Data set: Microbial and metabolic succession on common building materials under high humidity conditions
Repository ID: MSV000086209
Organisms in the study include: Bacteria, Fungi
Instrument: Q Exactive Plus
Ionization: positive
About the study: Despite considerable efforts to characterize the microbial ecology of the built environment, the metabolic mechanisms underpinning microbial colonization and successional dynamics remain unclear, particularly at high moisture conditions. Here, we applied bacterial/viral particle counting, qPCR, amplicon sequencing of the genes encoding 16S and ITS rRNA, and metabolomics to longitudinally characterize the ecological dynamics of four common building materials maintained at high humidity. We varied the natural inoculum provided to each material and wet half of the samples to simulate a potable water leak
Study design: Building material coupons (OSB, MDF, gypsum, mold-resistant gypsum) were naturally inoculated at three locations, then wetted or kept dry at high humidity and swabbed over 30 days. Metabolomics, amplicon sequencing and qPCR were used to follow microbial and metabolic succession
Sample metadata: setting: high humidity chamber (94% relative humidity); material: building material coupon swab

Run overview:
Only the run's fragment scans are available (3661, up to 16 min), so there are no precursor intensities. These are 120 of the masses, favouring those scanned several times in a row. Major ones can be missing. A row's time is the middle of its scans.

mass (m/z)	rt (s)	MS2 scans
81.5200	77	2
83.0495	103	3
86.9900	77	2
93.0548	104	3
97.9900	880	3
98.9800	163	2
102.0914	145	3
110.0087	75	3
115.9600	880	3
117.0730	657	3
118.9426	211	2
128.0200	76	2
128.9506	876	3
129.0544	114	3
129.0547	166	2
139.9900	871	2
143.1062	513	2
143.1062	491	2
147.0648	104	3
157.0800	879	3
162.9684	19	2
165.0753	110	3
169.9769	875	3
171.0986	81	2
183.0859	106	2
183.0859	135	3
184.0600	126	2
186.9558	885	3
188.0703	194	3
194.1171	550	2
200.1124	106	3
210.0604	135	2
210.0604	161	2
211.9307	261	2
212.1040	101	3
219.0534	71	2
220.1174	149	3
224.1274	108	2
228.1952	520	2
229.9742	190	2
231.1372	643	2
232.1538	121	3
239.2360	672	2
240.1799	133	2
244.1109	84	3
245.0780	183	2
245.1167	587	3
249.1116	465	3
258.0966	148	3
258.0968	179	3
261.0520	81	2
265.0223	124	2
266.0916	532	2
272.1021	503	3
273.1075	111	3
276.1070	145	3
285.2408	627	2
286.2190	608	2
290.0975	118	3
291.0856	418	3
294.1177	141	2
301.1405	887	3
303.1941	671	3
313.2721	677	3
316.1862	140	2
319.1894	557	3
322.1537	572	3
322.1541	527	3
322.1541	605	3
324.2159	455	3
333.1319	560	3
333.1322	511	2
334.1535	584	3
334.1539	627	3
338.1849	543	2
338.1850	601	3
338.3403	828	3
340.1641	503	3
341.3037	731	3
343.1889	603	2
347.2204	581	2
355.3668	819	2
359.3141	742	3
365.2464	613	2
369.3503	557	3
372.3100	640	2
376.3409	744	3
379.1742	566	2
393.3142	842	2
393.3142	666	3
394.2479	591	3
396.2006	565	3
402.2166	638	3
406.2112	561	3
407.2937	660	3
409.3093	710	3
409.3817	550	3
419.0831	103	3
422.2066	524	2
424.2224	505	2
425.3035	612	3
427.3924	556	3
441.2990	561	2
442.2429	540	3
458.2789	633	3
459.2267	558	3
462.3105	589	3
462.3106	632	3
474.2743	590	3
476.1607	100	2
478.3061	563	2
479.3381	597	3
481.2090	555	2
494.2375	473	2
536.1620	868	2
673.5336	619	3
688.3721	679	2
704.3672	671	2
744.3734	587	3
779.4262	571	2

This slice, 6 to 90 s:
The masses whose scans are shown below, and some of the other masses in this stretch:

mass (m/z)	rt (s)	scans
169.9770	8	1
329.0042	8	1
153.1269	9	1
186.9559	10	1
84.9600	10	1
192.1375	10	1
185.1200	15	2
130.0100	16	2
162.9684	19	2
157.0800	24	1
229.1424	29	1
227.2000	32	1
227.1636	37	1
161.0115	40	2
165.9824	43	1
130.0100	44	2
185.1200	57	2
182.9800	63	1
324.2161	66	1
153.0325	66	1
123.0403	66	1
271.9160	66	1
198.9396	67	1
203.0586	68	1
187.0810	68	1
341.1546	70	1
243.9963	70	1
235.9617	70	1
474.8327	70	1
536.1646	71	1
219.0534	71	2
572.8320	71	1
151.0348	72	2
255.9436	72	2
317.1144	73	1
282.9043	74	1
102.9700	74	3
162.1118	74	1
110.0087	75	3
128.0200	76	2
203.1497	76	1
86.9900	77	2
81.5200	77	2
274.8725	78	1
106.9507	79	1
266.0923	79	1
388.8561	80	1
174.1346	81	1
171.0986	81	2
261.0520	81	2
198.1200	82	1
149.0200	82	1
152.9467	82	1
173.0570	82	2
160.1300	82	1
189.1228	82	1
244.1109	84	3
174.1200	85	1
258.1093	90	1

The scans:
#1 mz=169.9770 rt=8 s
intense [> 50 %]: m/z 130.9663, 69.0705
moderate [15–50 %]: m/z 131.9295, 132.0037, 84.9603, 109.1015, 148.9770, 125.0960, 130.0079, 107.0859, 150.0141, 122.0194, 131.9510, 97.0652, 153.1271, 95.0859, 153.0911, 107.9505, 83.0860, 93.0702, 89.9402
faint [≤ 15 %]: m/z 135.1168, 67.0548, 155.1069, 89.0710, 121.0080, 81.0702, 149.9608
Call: Reads as iron adduct ion (FeC4H6N2O2+). A better scan would help confirm this. Confidence 0.95.

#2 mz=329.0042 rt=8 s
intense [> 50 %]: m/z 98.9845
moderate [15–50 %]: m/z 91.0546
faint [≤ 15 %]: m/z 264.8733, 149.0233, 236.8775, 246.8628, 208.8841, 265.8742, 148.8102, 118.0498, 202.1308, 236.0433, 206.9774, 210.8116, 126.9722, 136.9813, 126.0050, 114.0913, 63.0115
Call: Reads as inorganic or metal-containing ion. A better scan would help confirm this. Confidence 0.78.

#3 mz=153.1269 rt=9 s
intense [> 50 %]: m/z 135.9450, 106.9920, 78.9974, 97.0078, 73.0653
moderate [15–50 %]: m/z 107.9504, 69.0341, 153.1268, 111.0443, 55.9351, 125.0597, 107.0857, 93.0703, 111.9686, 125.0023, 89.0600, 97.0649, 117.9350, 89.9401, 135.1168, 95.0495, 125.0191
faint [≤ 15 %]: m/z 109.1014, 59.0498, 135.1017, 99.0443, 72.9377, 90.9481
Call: Ion C10H17O+, likely [M+H]+ of C10H16O; structure open. Much of the strong signal is not assigned to this ion.

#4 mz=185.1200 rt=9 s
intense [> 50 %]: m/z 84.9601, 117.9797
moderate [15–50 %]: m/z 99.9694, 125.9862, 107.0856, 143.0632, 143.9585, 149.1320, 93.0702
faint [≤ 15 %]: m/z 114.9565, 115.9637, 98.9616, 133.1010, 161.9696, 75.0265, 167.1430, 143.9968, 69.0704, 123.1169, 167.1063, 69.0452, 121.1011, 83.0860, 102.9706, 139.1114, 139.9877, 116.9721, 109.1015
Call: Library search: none. No confident formula.

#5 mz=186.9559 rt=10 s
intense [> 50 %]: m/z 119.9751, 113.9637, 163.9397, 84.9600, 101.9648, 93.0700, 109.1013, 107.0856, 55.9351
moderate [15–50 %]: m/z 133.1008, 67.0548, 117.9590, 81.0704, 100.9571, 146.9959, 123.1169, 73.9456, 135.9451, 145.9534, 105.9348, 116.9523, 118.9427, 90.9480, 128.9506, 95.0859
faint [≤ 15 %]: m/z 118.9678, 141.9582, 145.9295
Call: Reads as inorganic or metal-containing ion. Confidence 0.80.

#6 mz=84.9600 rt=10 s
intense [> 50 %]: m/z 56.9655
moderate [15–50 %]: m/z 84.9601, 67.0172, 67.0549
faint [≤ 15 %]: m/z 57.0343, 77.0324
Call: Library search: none. No confident formula. Precursor loses CO to 56.9655.

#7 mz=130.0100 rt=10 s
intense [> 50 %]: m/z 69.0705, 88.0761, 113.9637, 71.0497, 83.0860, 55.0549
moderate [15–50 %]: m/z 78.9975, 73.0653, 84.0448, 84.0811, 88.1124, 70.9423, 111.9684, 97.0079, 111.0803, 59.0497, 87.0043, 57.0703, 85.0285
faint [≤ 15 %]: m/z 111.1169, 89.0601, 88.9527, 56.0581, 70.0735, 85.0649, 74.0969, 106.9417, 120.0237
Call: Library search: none. No confident formula. Precursor loses HNCO to 87.0043. By mass alone: 85.0285 C4H5O2+.

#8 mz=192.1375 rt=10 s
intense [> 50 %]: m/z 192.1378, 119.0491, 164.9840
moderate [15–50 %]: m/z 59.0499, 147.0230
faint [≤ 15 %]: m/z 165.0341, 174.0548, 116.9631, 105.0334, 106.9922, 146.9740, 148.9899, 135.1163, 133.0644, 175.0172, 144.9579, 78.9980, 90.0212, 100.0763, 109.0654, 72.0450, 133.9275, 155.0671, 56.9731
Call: The ion is C12H18NO+.

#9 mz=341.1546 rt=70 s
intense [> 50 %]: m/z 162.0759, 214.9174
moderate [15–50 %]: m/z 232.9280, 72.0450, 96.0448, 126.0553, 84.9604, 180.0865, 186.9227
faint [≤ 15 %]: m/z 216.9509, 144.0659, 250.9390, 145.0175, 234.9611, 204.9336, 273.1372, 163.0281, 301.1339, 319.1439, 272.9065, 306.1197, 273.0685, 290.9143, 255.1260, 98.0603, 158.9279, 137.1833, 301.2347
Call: Ion C12H25N2O9+, likely [M+H]+ of C12H24N2O9; structure open. Confidence 0.98.
Fragment ions:
m/z 72.0450 C3H6NO+
m/z 96.0448 C5H6NO+
m/z 126.0553 C6H8NO2+
m/z 144.0659 C6H10NO3+
m/z 162.0759 C6H12NO4+
m/z 180.0865 C6H14NO5+
Chance of each structure for C12H24N2O9 [M+H]+:
Glycan Chitobiose, NC1C(OC2C(CO)OC(O)C(N)C2O)OC(CO)C(O)C1O (13%)
lactosediamine, NC(C=O)C(O)C(OC1OC(CO)C(O)C(O)C1N)C(O)CO (11%)
beta-GlcpN-(1->3)-GlcpN, NC1C(OC2C(N)C(O)OC(CO)C2O)OC(CO)C(O)C1O (8%)
not listed (68%)

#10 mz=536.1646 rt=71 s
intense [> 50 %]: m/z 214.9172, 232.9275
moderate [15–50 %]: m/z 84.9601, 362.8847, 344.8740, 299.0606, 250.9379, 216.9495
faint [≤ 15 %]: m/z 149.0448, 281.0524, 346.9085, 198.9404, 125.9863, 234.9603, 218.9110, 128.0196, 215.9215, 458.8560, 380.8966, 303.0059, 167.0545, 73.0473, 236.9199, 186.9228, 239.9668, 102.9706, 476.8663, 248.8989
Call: Reads as siloxane background ion. A better scan would help confirm this. Confidence 0.93.

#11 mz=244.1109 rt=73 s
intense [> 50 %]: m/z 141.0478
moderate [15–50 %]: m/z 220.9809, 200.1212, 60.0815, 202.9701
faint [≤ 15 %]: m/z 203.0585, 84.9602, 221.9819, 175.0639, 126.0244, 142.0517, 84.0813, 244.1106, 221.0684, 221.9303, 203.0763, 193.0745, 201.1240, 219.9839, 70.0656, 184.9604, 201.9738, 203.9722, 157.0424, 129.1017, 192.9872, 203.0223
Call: Likely S-methyl-ergothioneine, CSc1ncc(CC(C(=O)[O-])[N+](C)(C)C)[nH]1 (C10H17N3O2S, [M+H]+). Confidence 0.75. Likely class: Carboxylic acids and derivatives.
Fragment ions:
m/z 60.0815 C3H10N+ protonated trimethylamine
m/z 141.0478 C6H9N2S+
m/z 200.1212 C9H18N3S+ (loss of CO2)
m/z 244.1106 precursor
Chance of each structure for C10H17N3O2S [M+H]+:
S-methyl-ergothioneine, CSc1ncc(CC(C(=O)[O-])[N+](C)(C)C)[nH]1 (75%)
not listed (25%)

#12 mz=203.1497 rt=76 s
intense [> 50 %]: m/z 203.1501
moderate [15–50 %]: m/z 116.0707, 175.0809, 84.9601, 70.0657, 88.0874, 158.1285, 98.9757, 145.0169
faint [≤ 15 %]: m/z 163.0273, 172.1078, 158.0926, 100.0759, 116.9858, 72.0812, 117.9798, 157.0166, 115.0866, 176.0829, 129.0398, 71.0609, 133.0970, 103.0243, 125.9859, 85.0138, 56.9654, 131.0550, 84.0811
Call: Ion C8H19N4O2+, likely [M+H]+ of C8H18N4O2; structure open. Confidence 0.94. Likely class: Carboxylic acids and derivatives.
Fragment ions:
m/z 70.0657 C4H8N+
m/z 71.0609 C3H7N2+
m/z 72.0812 C4H10N+
m/z 84.0811 C5H10N+
m/z 88.0874 C3H10N3+
m/z 100.0759 C5H10NO+
m/z 115.0866 C5H11N2O+ (loss of C3H8N2O)
m/z 116.0707 C5H10NO2+ (loss of C3H9N3)
m/z 133.0970 C5H13N2O2+ (loss of C3H6N2)
m/z 158.0926 C6H12N3O2+ (loss of C2H7N)
m/z 158.1285 C7H16N3O+ (loss of CH3NO)
m/z 172.1078 C7H14N3O2+ (loss of CH5N)
m/z 203.1501 precursor
Chance of each structure for C8H18N4O2 [M+H]+:
Symmetric dimethylarginine, CN=C(NC)NCCCC(N)C(=O)O (15%)
not listed (85%)

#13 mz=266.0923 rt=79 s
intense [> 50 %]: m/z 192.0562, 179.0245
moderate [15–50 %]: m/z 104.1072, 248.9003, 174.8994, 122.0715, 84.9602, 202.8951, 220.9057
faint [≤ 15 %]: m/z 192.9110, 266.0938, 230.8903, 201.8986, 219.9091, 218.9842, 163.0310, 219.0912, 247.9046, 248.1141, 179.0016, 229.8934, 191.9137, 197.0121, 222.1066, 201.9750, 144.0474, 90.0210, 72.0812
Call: Comes out with scan 11, and the two masses fit one molecule, C10H17N3O2S, as [M+H]+ there and [M+Na]+ here. [M+Na]+ of C10H17N3O2S; best candidate, uncertain: S-methyl-ergothioneine, CSc1ncc(CC(C(=O)[O-])[N+](C)(C)C)[nH]1. Confidence 0.66. Likely class: Carboxylic acids and derivatives. This ion alone may not settle the call.
Fragment ions:
m/z 104.1072 C5H14NO+
m/z 122.0715 C6H8N3+
m/z 163.0310 C6H8N2NaS+
m/z 179.0245 C6H8N2NaOS+ (loss of C4H9NO)
m/z 192.0562 C7H11N3NaS+ (loss of C3H6O2)
m/z 266.0938 precursor

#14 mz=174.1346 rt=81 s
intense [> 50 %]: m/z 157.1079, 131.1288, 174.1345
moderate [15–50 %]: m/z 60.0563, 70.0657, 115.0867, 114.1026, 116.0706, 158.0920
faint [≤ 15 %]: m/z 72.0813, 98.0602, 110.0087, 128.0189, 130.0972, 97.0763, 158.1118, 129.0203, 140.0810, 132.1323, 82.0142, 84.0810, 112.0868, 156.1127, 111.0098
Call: Ion C6H16N5O+, likely [M+H]+ of C6H15N5O; structure open. Confidence 0.94.
Fragment ions:
m/z 70.0657 C4H8N+
m/z 72.0813 C4H10N+
m/z 97.0763 C5H9N2+ (loss of CH7N3O)
m/z 114.1026 C5H12N3+ (loss of CH4N2O)
m/z 115.0867 C5H11N2O+ (loss of CH5N3)
m/z 130.0972 C5H12N3O+ (loss of CH4N2)
m/z 131.1288 C5H15N4+ (loss of HNCO)
m/z 157.1079 C6H13N4O+ (loss of NH3)
m/z 174.1345 precursor
Chance of each structure for C6H15N5O [M+H]+:
4-(diaminomethylideneamino)butylurea, N=C(N)NCCCCNC(N)=O (in silico) (20%)
not listed (80%)

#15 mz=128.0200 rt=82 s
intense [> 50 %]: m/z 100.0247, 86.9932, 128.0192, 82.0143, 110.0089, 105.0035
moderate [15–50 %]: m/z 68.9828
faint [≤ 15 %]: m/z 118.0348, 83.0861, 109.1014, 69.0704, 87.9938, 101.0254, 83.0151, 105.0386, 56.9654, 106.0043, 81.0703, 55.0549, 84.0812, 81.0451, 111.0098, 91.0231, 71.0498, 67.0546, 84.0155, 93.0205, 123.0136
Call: Reads as magnesium adduct ion (MgC3H6NO3+). Confidence 0.56.

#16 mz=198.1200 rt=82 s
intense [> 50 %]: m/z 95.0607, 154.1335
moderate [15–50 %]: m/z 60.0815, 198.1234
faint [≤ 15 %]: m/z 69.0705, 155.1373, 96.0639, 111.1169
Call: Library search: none. No confident formula. By mass alone: 69.0705 C5H9+.

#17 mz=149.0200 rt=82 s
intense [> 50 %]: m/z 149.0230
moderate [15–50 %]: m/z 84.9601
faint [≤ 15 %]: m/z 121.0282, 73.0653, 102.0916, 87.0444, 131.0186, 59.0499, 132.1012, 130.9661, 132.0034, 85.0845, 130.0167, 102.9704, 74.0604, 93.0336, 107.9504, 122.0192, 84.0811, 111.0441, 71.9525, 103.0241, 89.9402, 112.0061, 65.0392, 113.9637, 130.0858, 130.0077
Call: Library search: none. No confident formula. By mass alone: 93.0336 C6H5O+.

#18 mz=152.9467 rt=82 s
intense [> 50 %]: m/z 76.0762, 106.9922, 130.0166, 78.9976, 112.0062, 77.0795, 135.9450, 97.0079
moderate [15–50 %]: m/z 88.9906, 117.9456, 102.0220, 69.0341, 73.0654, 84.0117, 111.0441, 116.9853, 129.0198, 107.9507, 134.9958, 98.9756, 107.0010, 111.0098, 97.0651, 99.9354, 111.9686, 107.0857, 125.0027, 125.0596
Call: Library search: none. No confident formula.

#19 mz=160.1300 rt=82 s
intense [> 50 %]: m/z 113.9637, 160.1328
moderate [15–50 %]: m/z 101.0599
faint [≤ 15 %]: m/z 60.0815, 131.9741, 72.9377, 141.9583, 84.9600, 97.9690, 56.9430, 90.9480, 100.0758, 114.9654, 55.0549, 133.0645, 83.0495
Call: Best ion formula, uncertain: C8H18NO2+.

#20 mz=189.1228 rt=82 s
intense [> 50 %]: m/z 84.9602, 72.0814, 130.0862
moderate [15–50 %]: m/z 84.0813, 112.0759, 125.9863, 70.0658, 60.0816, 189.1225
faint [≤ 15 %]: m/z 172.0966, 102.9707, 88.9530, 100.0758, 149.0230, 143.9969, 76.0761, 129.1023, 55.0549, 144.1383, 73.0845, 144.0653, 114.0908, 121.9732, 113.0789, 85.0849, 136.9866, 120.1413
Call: Ion C8H17N2O3+, likely [M+H]+ of C8H16N2O3; structure open. Confidence 0.86.
Fragment ions:
m/z 60.0816 C3H10N+
m/z 70.0658 C4H8N+
m/z 72.0814 C4H10N+
m/z 76.0761 C3H10NO+
m/z 84.0813 C5H10N+
m/z 100.0758 C5H10NO+ (loss of C3H7NO2)
m/z 112.0759 C6H10NO+ (loss of C2H7NO2)
m/z 130.0862 C6H12NO2+ (loss of C2H5NO)
m/z 172.0966 C8H14NO3+ (loss of NH3)
m/z 189.1225 precursor

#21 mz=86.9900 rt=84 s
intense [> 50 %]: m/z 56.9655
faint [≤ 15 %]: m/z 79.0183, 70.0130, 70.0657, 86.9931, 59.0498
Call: Reads as inorganic or metal-containing ion. Confidence 0.80.

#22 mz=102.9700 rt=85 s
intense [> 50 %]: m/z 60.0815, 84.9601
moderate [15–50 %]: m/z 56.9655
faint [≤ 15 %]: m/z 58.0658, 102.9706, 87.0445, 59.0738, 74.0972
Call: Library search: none. No confident formula. Precursor loses H2O to 84.9601, CH2O2 to 56.9655.

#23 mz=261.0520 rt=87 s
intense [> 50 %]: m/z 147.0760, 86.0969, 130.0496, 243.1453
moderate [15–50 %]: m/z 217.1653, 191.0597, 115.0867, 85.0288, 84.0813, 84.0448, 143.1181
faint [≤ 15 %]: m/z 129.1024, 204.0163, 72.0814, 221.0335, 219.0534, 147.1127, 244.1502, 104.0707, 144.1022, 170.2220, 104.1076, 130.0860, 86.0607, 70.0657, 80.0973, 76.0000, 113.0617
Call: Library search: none. No confident formula. By mass alone: 147.0760 C5H11N2O3+, 130.0496 C5H8NO3+, 85.0288 C4H5O2+.

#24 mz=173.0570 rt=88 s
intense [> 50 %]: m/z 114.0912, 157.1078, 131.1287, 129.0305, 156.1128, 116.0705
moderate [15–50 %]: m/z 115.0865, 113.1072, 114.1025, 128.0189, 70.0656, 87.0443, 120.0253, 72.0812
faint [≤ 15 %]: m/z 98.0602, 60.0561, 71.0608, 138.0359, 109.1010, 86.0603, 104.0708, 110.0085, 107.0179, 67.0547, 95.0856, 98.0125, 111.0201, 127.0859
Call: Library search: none. No confident formula. By mass alone: 98.0602 C5H8NO+, 87.0443 C4H7O2+, 86.0603 C4H8NO+, 71.0608 C3H7N2+, 70.0656 C4H8N+, 67.0547 C5H7+. Commonly read as 70.0656 (proline immonium), though other structures fit.

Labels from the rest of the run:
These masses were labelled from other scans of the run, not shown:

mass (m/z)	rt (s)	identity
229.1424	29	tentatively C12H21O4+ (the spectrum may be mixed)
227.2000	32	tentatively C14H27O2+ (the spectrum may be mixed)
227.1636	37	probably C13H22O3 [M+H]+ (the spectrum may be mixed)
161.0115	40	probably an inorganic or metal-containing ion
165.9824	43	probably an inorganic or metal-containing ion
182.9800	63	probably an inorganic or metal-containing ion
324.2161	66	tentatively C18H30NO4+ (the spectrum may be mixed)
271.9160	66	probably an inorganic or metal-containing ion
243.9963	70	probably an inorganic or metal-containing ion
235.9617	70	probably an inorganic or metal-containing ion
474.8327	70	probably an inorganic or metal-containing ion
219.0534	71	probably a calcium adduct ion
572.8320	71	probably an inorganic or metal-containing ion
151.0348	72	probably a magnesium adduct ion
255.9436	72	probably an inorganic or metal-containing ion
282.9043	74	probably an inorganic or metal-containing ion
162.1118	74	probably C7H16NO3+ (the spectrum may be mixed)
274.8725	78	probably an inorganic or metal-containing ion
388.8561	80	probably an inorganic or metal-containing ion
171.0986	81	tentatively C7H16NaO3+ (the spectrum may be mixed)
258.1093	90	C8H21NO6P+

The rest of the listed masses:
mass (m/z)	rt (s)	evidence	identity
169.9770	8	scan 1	probably an iron adduct ion
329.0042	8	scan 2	probably an inorganic or metal-containing ion
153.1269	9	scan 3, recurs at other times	probably C10H16O [M+H]+ (the spectrum may be mixed) (perhaps background, or a peak's tail)
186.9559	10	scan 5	probably an inorganic or metal-containing ion
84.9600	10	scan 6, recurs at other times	unassigned (perhaps background, or a peak's tail)
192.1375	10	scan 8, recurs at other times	probably C12H18NO+ (perhaps background, or a peak's tail)
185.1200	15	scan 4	unassigned
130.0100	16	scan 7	unassigned
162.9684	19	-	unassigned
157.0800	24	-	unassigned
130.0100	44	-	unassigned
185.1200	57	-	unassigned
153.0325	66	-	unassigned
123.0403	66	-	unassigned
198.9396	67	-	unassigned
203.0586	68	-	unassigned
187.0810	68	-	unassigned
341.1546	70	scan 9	probably C12H24N2O9 [M+H]+
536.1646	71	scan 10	probably a siloxane background ion
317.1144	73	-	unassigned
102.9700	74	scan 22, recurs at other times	unassigned (perhaps background, or a peak's tail)
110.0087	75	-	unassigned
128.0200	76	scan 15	probably a magnesium adduct ion
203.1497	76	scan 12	probably C8H18N4O2 [M+H]+
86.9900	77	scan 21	probably an inorganic or metal-containing ion
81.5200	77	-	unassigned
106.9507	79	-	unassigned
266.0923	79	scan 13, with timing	probably [M+Na]+ of the molecule that gives 244.1109 (likely S-methyl-ergothioneine)
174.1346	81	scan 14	probably C6H15N5O [M+H]+
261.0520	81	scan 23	unassigned
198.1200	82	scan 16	unassigned
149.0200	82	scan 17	unassigned
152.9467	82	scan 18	unassigned
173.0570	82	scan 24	unassigned
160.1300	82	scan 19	tentatively C8H18NO2+
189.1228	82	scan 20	probably C8H16N2O3 [M+H]+
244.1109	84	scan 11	likely S-methyl-ergothioneine, C10H17N3O2S [M+H]+
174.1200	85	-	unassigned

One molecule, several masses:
- At 84 s, 2 masses probably come from one molecule, likely S-methyl-ergothioneine (C10H17N3O2S): 244.1109 [M+H]+ and 266.0923 [M+Na]+.